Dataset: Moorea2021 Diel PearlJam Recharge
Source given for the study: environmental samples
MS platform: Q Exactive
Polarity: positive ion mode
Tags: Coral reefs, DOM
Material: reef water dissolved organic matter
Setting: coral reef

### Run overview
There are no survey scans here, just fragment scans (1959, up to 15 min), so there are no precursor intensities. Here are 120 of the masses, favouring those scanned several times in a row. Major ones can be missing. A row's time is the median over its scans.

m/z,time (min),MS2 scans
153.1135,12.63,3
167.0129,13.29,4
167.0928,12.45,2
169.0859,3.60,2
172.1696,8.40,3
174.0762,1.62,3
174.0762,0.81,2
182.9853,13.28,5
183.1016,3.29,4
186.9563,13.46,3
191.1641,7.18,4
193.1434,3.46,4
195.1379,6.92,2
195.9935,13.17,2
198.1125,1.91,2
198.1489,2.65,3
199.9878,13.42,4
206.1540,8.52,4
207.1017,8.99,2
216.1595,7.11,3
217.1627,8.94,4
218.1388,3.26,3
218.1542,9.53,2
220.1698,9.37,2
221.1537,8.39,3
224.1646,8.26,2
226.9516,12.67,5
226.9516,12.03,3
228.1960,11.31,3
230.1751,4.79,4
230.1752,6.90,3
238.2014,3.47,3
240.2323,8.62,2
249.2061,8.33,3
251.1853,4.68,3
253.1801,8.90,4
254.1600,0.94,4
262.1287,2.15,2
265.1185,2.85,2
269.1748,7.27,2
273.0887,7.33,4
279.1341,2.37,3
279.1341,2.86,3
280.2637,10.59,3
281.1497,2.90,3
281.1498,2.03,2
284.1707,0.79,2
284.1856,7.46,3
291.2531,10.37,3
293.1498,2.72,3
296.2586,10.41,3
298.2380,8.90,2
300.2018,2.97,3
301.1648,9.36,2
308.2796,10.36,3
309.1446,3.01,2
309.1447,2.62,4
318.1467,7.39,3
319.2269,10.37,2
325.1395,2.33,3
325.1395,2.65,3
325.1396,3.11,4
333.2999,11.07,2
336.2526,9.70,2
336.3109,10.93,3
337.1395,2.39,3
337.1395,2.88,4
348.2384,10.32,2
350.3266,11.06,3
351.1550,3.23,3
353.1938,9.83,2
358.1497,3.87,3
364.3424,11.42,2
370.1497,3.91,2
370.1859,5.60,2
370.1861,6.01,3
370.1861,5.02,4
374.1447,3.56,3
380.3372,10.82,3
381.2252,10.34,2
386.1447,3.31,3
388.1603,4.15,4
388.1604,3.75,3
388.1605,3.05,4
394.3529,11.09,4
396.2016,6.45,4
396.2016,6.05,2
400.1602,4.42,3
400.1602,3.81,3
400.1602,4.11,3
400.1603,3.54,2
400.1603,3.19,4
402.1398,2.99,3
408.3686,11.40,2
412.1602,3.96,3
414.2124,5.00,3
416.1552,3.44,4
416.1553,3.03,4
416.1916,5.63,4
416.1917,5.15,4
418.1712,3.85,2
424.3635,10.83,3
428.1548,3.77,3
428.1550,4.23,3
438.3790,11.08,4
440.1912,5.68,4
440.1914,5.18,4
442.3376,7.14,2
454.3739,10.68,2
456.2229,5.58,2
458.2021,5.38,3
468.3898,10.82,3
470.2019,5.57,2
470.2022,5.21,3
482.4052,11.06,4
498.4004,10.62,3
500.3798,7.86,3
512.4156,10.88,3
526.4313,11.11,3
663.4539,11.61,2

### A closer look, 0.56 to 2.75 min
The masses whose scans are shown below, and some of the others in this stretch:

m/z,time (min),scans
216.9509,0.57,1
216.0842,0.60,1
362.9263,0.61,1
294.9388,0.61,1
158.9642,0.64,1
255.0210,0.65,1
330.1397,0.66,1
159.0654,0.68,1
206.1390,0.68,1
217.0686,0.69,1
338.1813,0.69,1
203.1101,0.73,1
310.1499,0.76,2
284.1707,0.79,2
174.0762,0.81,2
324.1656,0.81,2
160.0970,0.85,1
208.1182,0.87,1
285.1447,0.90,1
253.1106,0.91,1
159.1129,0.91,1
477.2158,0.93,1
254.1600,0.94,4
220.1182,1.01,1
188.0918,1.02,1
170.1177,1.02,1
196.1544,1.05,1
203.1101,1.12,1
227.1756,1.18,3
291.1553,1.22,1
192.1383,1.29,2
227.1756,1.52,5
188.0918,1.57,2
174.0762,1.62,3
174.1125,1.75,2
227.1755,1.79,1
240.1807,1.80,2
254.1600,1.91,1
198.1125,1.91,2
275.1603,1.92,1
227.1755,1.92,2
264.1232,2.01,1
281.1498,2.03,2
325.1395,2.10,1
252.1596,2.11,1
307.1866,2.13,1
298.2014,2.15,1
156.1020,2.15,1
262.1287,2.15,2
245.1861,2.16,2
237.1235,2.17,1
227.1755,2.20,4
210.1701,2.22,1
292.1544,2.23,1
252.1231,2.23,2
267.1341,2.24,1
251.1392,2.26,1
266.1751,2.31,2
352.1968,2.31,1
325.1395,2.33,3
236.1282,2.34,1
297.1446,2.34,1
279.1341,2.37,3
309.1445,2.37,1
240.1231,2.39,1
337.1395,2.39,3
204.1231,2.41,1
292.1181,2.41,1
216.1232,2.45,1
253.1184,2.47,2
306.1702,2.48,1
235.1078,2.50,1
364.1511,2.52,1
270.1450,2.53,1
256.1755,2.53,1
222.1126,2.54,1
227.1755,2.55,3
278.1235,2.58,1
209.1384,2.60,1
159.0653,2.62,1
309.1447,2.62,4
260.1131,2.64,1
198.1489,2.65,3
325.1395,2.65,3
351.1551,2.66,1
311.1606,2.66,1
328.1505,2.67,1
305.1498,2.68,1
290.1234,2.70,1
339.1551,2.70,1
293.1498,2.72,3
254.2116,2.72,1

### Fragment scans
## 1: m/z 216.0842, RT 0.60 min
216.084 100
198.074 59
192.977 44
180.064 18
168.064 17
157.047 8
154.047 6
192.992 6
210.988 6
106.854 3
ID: Likely formula C7H15NO5 ([M+Na]+, ion C7H15NNaO5+).
Peak formulas, by exact mass:
  216.084 precursor
  198.074 C7H13NNaO4+ (H2O lost)
  168.064 C6H11NNaO3+ (CH4O2 lost)
  157.047 C5H10NaO4+ (C2H5NO lost)
  154.047 C5H9NNaO3+ (C2H6O2 lost)

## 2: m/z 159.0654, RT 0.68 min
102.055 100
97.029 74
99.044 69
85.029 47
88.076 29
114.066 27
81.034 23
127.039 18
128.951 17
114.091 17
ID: Likely formula C7H10O4 ([M+H]+, ion C7H11O4+).
Peak formulas, by exact mass:
  127.039 C6H7O3+ (CH4O lost)
  99.044 C5H7O2+ (C2H4O2 lost)
  97.029 C5H5O2+ (C2H6O2 lost)
  85.029 C4H5O2+ (C3H6O2 lost)
  81.034 C5H5O+ (C2H6O3 lost)

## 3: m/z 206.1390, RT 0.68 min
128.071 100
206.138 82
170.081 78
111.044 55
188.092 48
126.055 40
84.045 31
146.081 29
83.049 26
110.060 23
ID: Ion formula C9H20NO4+; adduct and structure open.
Peak formulas, by exact mass:
  206.138 precursor
  146.081 C6H12NO3+ (C3H8O lost)
  128.071 C6H10NO2+
  126.055 C6H8NO2+
  111.044 C6H7O2+
  110.060 C6H8NO+
  84.045 C4H6NO+
  83.049 C5H7O+

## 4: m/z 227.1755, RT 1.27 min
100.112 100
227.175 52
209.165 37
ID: Ion formula C12H23N2O2+; adduct and structure open.
Peak formulas, by exact mass:
  227.175 precursor
  209.165 C12H21N2O+ (H2O lost)
  100.112 C6H14N+ (C6H9NO2 lost)

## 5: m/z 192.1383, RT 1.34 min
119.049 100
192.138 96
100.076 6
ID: Ion formula C12H18NO+; adduct and structure open. Class: Benzene and substituted derivatives.
Peak formulas, by exact mass:
  192.138 precursor
  119.049 C8H7O+ (C4H11N lost)
  100.076 C5H10NO+ (C7H8 lost)

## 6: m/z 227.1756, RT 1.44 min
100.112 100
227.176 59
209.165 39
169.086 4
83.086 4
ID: Ion formula C12H23N2O2+; adduct and structure open.
Peak formulas, by exact mass:
  227.176 precursor
  209.165 C12H21N2O+ (H2O lost)
  100.112 C6H14N+ (C6H9NO2 lost)

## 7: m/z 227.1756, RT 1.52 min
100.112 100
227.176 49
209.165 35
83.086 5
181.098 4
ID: Ion formula C12H23N2O2+; adduct and structure open.
Peak formulas, by exact mass:
  227.176 precursor
  209.165 C12H21N2O+ (H2O lost)
  100.112 C6H14N+ (C6H9NO2 lost)
  83.086 C6H11+ (C6H12N2O2 lost)

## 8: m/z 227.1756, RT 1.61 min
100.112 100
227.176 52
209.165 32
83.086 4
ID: Ion formula C12H23N2O2+; adduct and structure open.
Peak formulas, by exact mass:
  227.176 precursor
  209.165 C12H21N2O+ (H2O lost)
  100.112 C6H14N+ (C6H9NO2 lost)

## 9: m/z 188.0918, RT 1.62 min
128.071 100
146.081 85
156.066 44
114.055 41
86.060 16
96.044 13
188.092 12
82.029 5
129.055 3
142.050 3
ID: Likely formula C8H13NO4 ([M+H]+, ion C8H14NO4+).
Chance of each structure for C8H13NO4 [M+H]+:
  methyl (2S,4R)-1-acetyl-4-hydroxypyrrolidine-2-carboxylate, COC(=O)C1CC(O)CN1C(C)=O 8%
  methyl (Z)-2-acetamido-4-methoxybut-2-enoate, COCC=C(NC(C)=O)C(=O)OC 6%
  not listed 86%
Peak formulas, by exact mass:
  188.092 precursor
  156.066 C7H10NO3+ (CH4O lost)
  146.081 C6H12NO3+ (C2H2O lost)
  128.071 C6H10NO2+ (C2H4O2 lost)
  114.055 C5H8NO2+ (C3H6O2 lost)
  96.044 C5H6NO+ (C3H8O3 lost)
  86.060 C4H8NO+ (C4H6O3 lost)
  82.029 C4H4NO+ (C4H10O3 lost)

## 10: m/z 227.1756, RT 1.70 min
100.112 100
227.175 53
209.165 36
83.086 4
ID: Ion formula C12H23N2O2+; adduct and structure open.
Peak formulas, by exact mass:
  227.175 precursor
  209.165 C12H21N2O+ (H2O lost)
  100.112 C6H14N+ (C6H9NO2 lost)

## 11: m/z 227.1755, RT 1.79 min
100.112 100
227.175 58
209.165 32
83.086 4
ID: Ion formula C12H23N2O2+; adduct and structure open.
Peak formulas, by exact mass:
  227.175 precursor
  209.165 C12H21N2O+ (H2O lost)
  100.112 C6H14N+ (C6H9NO2 lost)

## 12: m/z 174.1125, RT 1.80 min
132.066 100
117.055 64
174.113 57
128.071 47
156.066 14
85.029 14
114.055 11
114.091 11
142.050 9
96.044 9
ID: Likely formula C8H15NO3 ([M+H]+, ion C8H16NO3+).
Peak formulas, by exact mass:
  174.113 precursor
  132.066 C5H10NO3+ (C3H6 lost)
  128.071 C6H10NO2+ (C2H6O lost)
  117.055 C5H9O3+ (C3H7N lost)
  114.091 C6H12NO+ (C2H4O2 lost)
  114.055 C5H8NO2+ (C3H8O lost)
  96.044 C5H6NO+
  85.029 C4H5O2+ (C4H11NO lost)

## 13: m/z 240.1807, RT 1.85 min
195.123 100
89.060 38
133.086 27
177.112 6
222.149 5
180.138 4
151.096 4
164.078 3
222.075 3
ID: Likely formula C10H22O5 ([M+NH4]+, ion C10H26NO5+). Class: Organooxygen compounds.
Chance of each structure for C10H22O5 [M+NH4]+:
  3,6,9,12-Tetraoxatetradecan-1-ol, CCOCCOCCOCCOCCO 43%
  not listed 57%
Peak formulas, by exact mass:
  195.123 C8H19O5+ (C2H7N lost)
  177.112 C8H17O4+
  89.060 C4H9O2+

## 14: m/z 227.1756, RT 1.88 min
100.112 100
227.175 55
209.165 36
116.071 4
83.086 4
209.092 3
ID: Ion formula C12H23N2O2+; adduct and structure open.
Peak formulas, by exact mass:
  227.175 precursor
  209.165 C12H21N2O+ (H2O lost)
  116.071 C5H10NO2+ (C7H13N lost)
  100.112 C6H14N+ (C6H9NO2 lost)

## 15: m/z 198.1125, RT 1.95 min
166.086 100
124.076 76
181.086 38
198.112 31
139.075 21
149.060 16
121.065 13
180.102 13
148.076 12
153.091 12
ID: Ion formula C10H16NO3+; adduct and structure open.
Peak formulas, by exact mass:
  198.112 precursor
  181.086 C10H13O3+ (NH3 lost)
  180.102 C10H14NO2+ (H2O lost)
  166.086 C9H12NO2+ (CH4O lost)
  153.091 C9H13O2+ (CH3NO lost)
  149.060 C9H9O2+
  148.076 C9H10NO+
  139.075 C8H11O2+ (C2H5NO lost)
  124.076 C7H10NO+ (C3H6O2 lost)
  121.065 C8H9O+ (C2H7NO2 lost)

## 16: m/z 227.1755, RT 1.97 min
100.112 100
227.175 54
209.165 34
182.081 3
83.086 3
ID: Ion formula C12H23N2O2+; adduct and structure open.
Peak formulas, by exact mass:
  227.175 precursor
  209.165 C12H21N2O+ (H2O lost)
  100.112 C6H14N+ (C6H9NO2 lost)

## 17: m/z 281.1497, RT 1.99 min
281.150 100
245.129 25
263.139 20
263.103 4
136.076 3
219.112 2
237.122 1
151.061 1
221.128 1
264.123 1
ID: Ion formula C14H21N2O4+; adduct and structure open.
Chance of each structure for C14H20N2O4 [M+H]+:
  NCCCC(NC(Cc1ccccc1)C(=O)O)C(=O)O 16%
  2,5-bis(propylamino)terephthalic acid, CCCNc1cc(C(=O)O)c(NCCC)cc1C(=O)O 9%
  not listed 75%
Peak formulas, by exact mass:
  281.150 precursor
  264.123 C14H18NO4+ (NH3 lost)
  263.139 C14H19N2O3+ (H2O lost)
  245.129 C14H17N2O2+ (2 H2O lost)
  221.128 C12H17N2O2+ (C2H4O2 lost)
  219.112 C12H15N2O2+ (C2H6O2 lost)
  136.076 C8H10NO+ (C6H11NO3 lost)

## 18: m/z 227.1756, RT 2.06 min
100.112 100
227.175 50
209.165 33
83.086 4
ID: Ion formula C12H23N2O2+; adduct and structure open.
Peak formulas, by exact mass:
  227.175 precursor
  209.165 C12H21N2O+ (H2O lost)
  100.112 C6H14N+ (C6H9NO2 lost)

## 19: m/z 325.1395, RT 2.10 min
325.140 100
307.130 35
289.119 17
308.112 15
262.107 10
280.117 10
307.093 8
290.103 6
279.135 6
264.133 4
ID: Ion formula C15H21N2O6+; adduct and structure open.
Peak formulas, by exact mass:
  325.140 precursor
  308.112 C15H18NO6+ (NH3 lost)
  307.130 C15H19N2O5+ (H2O lost)
  290.103 C15H16NO5+ (H2O + NH3 lost)
  289.119 C15H17N2O4+ (2 H2O lost)
  279.135 C14H19N2O4+ (CH2O2 lost)
  262.107 C14H16NO4+ (CH5NO2 lost)

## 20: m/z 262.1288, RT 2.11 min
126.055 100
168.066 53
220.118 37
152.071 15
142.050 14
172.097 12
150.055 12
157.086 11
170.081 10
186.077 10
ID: Ion formula C11H20NO6+; adduct and structure open.
Peak formulas, by exact mass:
  220.118 C9H18NO5+ (C2H2O lost)
  186.077 C8H12NO4+ (C3H8O2 lost)
  172.097 C8H14NO3+ (C3H6O3 lost)
  170.081 C8H12NO3+ (C3H8O3 lost)
  168.066 C8H10NO3+
  157.086 C8H13O3+ (C3H7NO3 lost)
  152.071 C8H10NO2+
  150.055 C8H8NO2+
  142.050 C6H8NO3+ (C5H12O3 lost)
  126.055 C6H8NO2+ (C5H12O4 lost)

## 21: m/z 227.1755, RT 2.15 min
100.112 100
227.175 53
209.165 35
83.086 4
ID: Ion formula C12H23N2O2+; adduct and structure open.
Peak formulas, by exact mass:
  227.175 precursor
  209.165 C12H21N2O+ (H2O lost)
  100.112 C6H14N+ (C6H9NO2 lost)

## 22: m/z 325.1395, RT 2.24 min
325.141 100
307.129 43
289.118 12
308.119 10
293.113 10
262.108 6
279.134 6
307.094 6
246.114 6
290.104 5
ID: Likely formula C15H20N2O6 ([M+H]+, ion C15H21N2O6+).
Peak formulas, by exact mass:
  325.141 precursor
  307.129 C15H19N2O5+ (H2O lost)
  293.113 C14H17N2O5+ (CH4O lost)
  290.104 C15H16NO5+ (H2O + NH3 lost)
  289.118 C15H17N2O4+ (2 H2O lost)
  279.134 C14H19N2O4+ (CH2O2 lost)
  262.108 C14H16NO4+ (CH5NO2 lost)
  246.114 C14H16NO3+ (CH5NO3 lost)

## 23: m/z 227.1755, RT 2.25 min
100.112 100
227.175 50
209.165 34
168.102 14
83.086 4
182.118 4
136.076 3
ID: Ion formula C12H23N2O2+; adduct and structure open.
Peak formulas, by exact mass:
  227.175 precursor
  209.165 C12H21N2O+ (H2O lost)
  168.102 C9H14NO2+ (C3H9N lost)
  100.112 C6H14N+ (C6H9NO2 lost)

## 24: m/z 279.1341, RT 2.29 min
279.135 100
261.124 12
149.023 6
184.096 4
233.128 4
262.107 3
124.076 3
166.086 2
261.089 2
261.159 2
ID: Ion formula C14H19N2O4+; adduct and structure open.
Peak formulas, by exact mass:
  279.135 precursor
  262.107 C14H16NO4+ (NH3 lost)
  261.124 C14H17N2O3+ (H2O lost)
  233.128 C13H17N2O2+ (CH2O2 lost)
  184.096 C9H14NO3+ (C5H5NO lost)
  166.086 C9H12NO2+ (C5H7NO2 lost)
  149.023 C8H5O3+ (C6H14N2O lost)
  124.076 C7H10NO+ (C7H9NO3 lost)

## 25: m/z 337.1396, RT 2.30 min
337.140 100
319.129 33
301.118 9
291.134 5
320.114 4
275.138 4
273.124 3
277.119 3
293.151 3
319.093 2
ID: Likely formula C16H20N2O6 ([M+H]+, ion C16H21N2O6+).
Peak formulas, by exact mass:
  337.140 precursor
  320.114 C16H18NO6+ (NH3 lost)
  319.129 C16H19N2O5+ (H2O lost)
  301.118 C16H17N2O4+ (2 H2O lost)
  293.151 C15H21N2O4+ (CO2 lost)
  291.134 C15H19N2O4+ (CH2O2 lost)
  277.119 C14H17N2O4+ (C2H4O2 lost)
  275.138 C15H19N2O3+ (CH2O3 lost)
  273.124 C15H17N2O3+ (CH2O2 + H2O lost)

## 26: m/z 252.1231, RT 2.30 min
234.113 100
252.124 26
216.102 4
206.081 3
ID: Likely formula C13H17NO4 ([M+H]+, ion C13H18NO4+).
Peak formulas, by exact mass:
  252.124 precursor
  234.113 C13H16NO3+ (H2O lost)

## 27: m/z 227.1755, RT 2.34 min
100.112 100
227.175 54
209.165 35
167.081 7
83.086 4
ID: Ion formula C12H23N2O2+; adduct and structure open.
Peak formulas, by exact mass:
  227.175 precursor
  209.165 C12H21N2O+ (H2O lost)
  100.112 C6H14N+ (C6H9NO2 lost)

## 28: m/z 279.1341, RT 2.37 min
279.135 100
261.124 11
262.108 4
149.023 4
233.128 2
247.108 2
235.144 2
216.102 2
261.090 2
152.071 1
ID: Ion formula C14H19N2O4+; adduct and structure open.
Peak formulas, by exact mass:
  279.135 precursor
  262.108 C14H16NO4+ (NH3 lost)
  261.124 C14H17N2O3+ (H2O lost)
  247.108 C13H15N2O3+ (CH4O lost)
  235.144 C13H19N2O2+ (CO2 lost)
  233.128 C13H17N2O2+ (CH2O2 lost)
  216.102 C13H14NO2+ (CH5NO2 lost)
  152.071 C8H10NO2+ (C6H9NO2 lost)
  149.023 C8H5O3+ (C6H14N2O lost)

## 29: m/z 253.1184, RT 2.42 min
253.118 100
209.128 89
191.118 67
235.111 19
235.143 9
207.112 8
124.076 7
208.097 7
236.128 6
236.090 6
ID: Likely formula C12H16N2O4 ([M+H]+, ion C12H17N2O4+).
Peak formulas, by exact mass:
  253.118 precursor
  209.128 C11H17N2O2+ (CO2 lost)
  208.097 C11H14NO3+ (CH3NO lost)
  207.112 C11H15N2O2+ (CH2O2 lost)
  191.118 C11H15N2O+ (CH2O3 lost)
  124.076 C7H10NO+ (C5H7NO3 lost)

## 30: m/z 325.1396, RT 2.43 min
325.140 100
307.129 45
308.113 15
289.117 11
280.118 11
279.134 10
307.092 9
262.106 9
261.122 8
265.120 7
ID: Ion formula C15H21N2O6+; adduct and structure open.
Peak formulas, by exact mass:
  325.140 precursor
  308.113 C15H18NO6+ (NH3 lost)
  307.129 C15H19N2O5+ (H2O lost)
  280.118 C14H18NO5+ (CH3NO lost)
  279.134 C14H19N2O4+ (CH2O2 lost)

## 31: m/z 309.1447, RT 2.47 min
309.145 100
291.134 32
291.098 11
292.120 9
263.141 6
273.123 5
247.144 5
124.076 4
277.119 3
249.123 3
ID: Ion formula C15H21N2O5+; adduct and structure open.
Peak formulas, by exact mass:
  309.145 precursor
  291.134 C15H19N2O4+ (H2O lost)
  277.119 C14H17N2O4+ (CH4O lost)
  273.123 C15H17N2O3+ (2 H2O lost)
  249.123 C13H17N2O3+ (C2H4O2 lost)
  247.144 C14H19N2O2+ (CH2O3 lost)
  124.076 C7H10NO+ (C8H11NO4 lost)

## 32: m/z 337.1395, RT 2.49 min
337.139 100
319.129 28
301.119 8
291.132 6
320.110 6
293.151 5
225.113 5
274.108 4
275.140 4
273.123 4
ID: Likely formula C16H20N2O6 ([M+H]+, ion C16H21N2O6+).
Peak formulas, by exact mass:
  337.139 precursor
  319.129 C16H19N2O5+ (H2O lost)
  301.119 C16H17N2O4+ (2 H2O lost)
  275.140 C15H19N2O3+ (CH2O3 lost)
  274.108 C15H16NO4+ (CH5NO2 lost)
  273.123 C15H17N2O3+ (CH2O2 + H2O lost)
  225.113 C12H17O4+ (C4H4N2O2 lost)

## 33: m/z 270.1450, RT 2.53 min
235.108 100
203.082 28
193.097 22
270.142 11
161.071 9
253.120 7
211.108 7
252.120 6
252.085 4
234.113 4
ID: Elutes with scan 29, and together they fit one molecule, C12H16N2O4, as [M+H]+ there and [M+NH4]+ here. That would make the ion C12H20N3O4+.
Peak formulas, by exact mass:
  270.142 precursor
  235.108 C12H15N2O3+ (H2O + NH3 lost)
  211.108 C10H15N2O3+ (C2H5NO lost)
  203.082 C11H11N2O2+
  193.097 C10H13N2O2+ (C2H7NO2 lost)
  161.071 C9H9N2O+

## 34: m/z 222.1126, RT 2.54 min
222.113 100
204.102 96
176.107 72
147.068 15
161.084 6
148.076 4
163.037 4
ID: Likely formula C12H15NO3 ([M+H]+, ion C12H16NO3+).
Peak formulas, by exact mass:
  222.113 precursor
  204.102 C12H14NO2+ (H2O lost)
  176.107 C11H14NO+ (CH2O2 lost)
  148.076 C9H10NO+ (C3H6O2 lost)
  147.068 C9H9NO+•

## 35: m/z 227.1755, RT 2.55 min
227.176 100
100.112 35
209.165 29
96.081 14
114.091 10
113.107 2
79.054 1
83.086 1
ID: Ion formula C12H23N2O2+; adduct and structure open.
Peak formulas, by exact mass:
  227.176 precursor
  209.165 C12H21N2O+ (H2O lost)
  114.091 C6H12NO+ (C6H11NO lost)
  113.107 C6H13N2+ (C6H10O2 lost)
  100.112 C6H14N+ (C6H9NO2 lost)
  96.081 C6H10N+ (C6H13NO2 lost)

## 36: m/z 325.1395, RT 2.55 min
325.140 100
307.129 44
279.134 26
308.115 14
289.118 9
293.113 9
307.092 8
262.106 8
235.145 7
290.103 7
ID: Ion formula C15H21N2O6+; adduct and structure open.
Peak formulas, by exact mass:
  325.140 precursor
  307.129 C15H19N2O5+ (H2O lost)
  293.113 C14H17N2O5+ (CH4O lost)
  290.103 C15H16NO5+ (H2O + NH3 lost)
  289.118 C15H17N2O4+ (2 H2O lost)
  279.134 C14H19N2O4+ (CH2O2 lost)
  235.145 C13H19N2O2+ (C2H2O4 lost)

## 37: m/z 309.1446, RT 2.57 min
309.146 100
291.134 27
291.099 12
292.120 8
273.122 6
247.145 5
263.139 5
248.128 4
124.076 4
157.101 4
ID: Ion formula C15H21N2O5+; adduct and structure open.
Peak formulas, by exact mass:
  309.146 precursor
  291.134 C15H19N2O4+ (H2O lost)
  263.139 C14H19N2O3+ (CH2O2 lost)
  248.128 C14H18NO3+ (CH3NO2 lost)
  247.145 C14H19N2O2+ (CH2O3 lost)
  157.101 C12H13+ (C3H8N2O5 lost)
  124.076 C7H10NO+ (C8H11NO4 lost)

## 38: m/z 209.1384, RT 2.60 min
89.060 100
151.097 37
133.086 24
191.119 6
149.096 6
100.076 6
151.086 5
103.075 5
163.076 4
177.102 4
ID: Likely formula C9H20O5 ([M+H]+, ion C9H21O5+). Class: Organooxygen compounds.
Peak formulas, by exact mass:
  151.097 C6H15O4+ (C3H6O lost)
  133.086 C6H13O3+ (C3H8O2 lost)
  103.075 C5H11O2+ (C4H10O3 lost)
  89.060 C4H9O2+ (C5H12O3 lost)

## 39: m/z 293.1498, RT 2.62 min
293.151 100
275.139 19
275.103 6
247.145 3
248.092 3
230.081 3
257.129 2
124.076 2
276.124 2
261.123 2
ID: Ion formula C15H21N2O4+; adduct and structure open.
Peak formulas, by exact mass:
  293.151 precursor
  276.124 C15H18NO4+ (NH3 lost)
  275.139 C15H19N2O3+ (H2O lost)
  261.123 C14H17N2O3+ (CH4O lost)
  257.129 C15H17N2O2+ (2 H2O lost)
  248.092 C13H14NO4+ (C2H7N lost)
  247.145 C14H19N2O2+ (CH2O2 lost)
  230.081 C13H12NO3+
  124.076 C7H10NO+ (C8H11NO3 lost)

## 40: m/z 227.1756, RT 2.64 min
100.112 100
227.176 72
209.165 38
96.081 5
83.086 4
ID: Ion formula C12H23N2O2+; adduct and structure open.
Peak formulas, by exact mass:
  227.176 precursor
  209.165 C12H21N2O+ (H2O lost)
  100.112 C6H14N+ (C6H9NO2 lost)
  96.081 C6H10N+ (C6H13NO2 lost)
  83.086 C6H11+ (C6H12N2O2 lost)

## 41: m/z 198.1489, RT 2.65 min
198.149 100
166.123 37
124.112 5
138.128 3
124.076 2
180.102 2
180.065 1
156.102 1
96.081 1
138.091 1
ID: Ion formula C11H20NO2+; adduct and structure open.
Peak formulas, by exact mass:
  198.149 precursor
  166.123 C10H16NO+ (CH4O lost)
  138.128 C9H16N+ (C2H4O2 lost)
  124.112 C8H14N+ (C3H6O2 lost)
  124.076 C7H10NO+ (C4H10O lost)

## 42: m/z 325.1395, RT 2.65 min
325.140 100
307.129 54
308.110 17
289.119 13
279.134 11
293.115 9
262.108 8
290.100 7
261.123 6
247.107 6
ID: Ion formula C15H21N2O6+; adduct and structure open.
Peak formulas, by exact mass:
  325.140 precursor
  307.129 C15H19N2O5+ (H2O lost)
  289.119 C15H17N2O4+ (2 H2O lost)
  279.134 C14H19N2O4+ (CH2O2 lost)
  262.108 C14H16NO4+ (CH5NO2 lost)
  261.123 C14H17N2O3+ (CH2O2 + H2O lost)
  247.107 C13H15N2O3+ (C2H6O3 lost)

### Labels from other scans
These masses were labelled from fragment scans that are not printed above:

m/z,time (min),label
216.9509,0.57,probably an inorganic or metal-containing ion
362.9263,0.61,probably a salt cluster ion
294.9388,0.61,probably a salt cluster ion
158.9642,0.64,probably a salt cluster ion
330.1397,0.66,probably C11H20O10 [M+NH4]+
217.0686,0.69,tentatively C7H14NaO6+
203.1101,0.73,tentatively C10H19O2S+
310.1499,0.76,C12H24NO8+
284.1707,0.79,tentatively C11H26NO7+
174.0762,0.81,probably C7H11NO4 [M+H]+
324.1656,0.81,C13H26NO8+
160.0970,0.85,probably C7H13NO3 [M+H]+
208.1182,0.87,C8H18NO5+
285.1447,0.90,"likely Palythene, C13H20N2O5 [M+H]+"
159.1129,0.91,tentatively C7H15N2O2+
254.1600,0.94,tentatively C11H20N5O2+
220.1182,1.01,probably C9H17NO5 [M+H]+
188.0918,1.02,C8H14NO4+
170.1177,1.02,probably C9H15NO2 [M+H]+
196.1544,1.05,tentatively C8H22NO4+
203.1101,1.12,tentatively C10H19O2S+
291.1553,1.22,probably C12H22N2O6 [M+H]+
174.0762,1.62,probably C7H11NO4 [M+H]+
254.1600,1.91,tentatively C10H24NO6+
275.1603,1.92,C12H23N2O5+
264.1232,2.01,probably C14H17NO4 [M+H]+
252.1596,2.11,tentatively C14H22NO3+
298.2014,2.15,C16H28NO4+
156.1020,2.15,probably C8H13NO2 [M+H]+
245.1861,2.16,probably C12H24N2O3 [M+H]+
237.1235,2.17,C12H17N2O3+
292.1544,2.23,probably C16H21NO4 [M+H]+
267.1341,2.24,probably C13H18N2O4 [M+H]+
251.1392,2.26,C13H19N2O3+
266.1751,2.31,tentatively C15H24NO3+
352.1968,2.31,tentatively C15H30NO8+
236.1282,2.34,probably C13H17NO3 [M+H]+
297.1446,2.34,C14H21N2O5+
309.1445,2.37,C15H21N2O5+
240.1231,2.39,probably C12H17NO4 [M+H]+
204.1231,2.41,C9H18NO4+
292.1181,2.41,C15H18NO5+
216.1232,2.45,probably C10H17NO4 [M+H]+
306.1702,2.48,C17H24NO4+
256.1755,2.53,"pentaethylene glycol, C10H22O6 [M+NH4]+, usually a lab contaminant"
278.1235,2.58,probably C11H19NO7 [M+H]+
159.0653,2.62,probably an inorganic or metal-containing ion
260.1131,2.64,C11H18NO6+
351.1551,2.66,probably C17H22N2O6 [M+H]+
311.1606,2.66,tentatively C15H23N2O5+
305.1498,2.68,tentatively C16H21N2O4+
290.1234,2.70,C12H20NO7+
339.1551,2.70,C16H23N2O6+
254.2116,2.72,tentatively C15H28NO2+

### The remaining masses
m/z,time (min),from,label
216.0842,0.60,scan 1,probably C7H15NO5 [M+Na]+
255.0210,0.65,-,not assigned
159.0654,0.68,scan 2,probably C7H10O4 [M+H]+
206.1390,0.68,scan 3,C9H20NO4+
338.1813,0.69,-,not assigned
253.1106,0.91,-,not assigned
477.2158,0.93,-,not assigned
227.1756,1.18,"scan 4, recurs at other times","C12H23N2O2+ (perhaps background, or a peak's tail)"
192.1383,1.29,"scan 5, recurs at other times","C12H18NO+ (perhaps background, or a peak's tail)"
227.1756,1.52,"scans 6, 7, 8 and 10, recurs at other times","C12H23N2O2+ (perhaps background, or a peak's tail)"
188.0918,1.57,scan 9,probably C8H13NO4 [M+H]+
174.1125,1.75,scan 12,probably C8H15NO3 [M+H]+
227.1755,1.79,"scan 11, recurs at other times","C12H23N2O2+ (perhaps background, or a peak's tail)"
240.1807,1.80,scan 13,probably C10H22O5 [M+NH4]+
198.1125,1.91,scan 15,C10H16NO3+
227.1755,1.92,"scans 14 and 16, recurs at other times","C12H23N2O2+ (perhaps background, or a peak's tail)"
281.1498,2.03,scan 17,C14H21N2O4+
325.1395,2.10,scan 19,C15H21N2O6+
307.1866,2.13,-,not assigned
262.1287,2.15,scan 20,C11H20NO6+
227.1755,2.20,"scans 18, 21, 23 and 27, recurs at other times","C12H23N2O2+ (perhaps background, or a peak's tail)"
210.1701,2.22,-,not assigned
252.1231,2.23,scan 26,probably C13H17NO4 [M+H]+
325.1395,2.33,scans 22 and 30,probably C15H20N2O6 [M+H]+
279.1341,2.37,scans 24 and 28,C14H19N2O4+
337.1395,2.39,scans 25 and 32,probably C16H20N2O6 [M+H]+
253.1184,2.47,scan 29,probably C12H16N2O4 [M+H]+
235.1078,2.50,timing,probably [M+H-H2O]+ of the molecule that gives 253.1184 (C12H16N2O4)
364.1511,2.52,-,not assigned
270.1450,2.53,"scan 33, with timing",probably [M+NH4]+ of the molecule that gives 253.1184 (C12H16N2O4)
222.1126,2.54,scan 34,probably C12H15NO3 [M+H]+
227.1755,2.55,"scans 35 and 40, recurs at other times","C12H23N2O2+ (perhaps background, or a peak's tail)"
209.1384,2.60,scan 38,probably C9H20O5 [M+H]+
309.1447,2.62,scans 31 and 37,C15H21N2O5+
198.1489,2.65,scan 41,C11H20NO2+
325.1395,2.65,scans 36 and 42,C15H21N2O6+
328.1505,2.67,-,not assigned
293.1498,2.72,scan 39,C15H21N2O4+

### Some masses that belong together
- At 2.47 min, 3 masses probably come from one molecule, C12H16N2O4: 253.1184 [M+H]+, 270.1450 [M+NH4]+ and 235.1078 [M+H-H2O]+.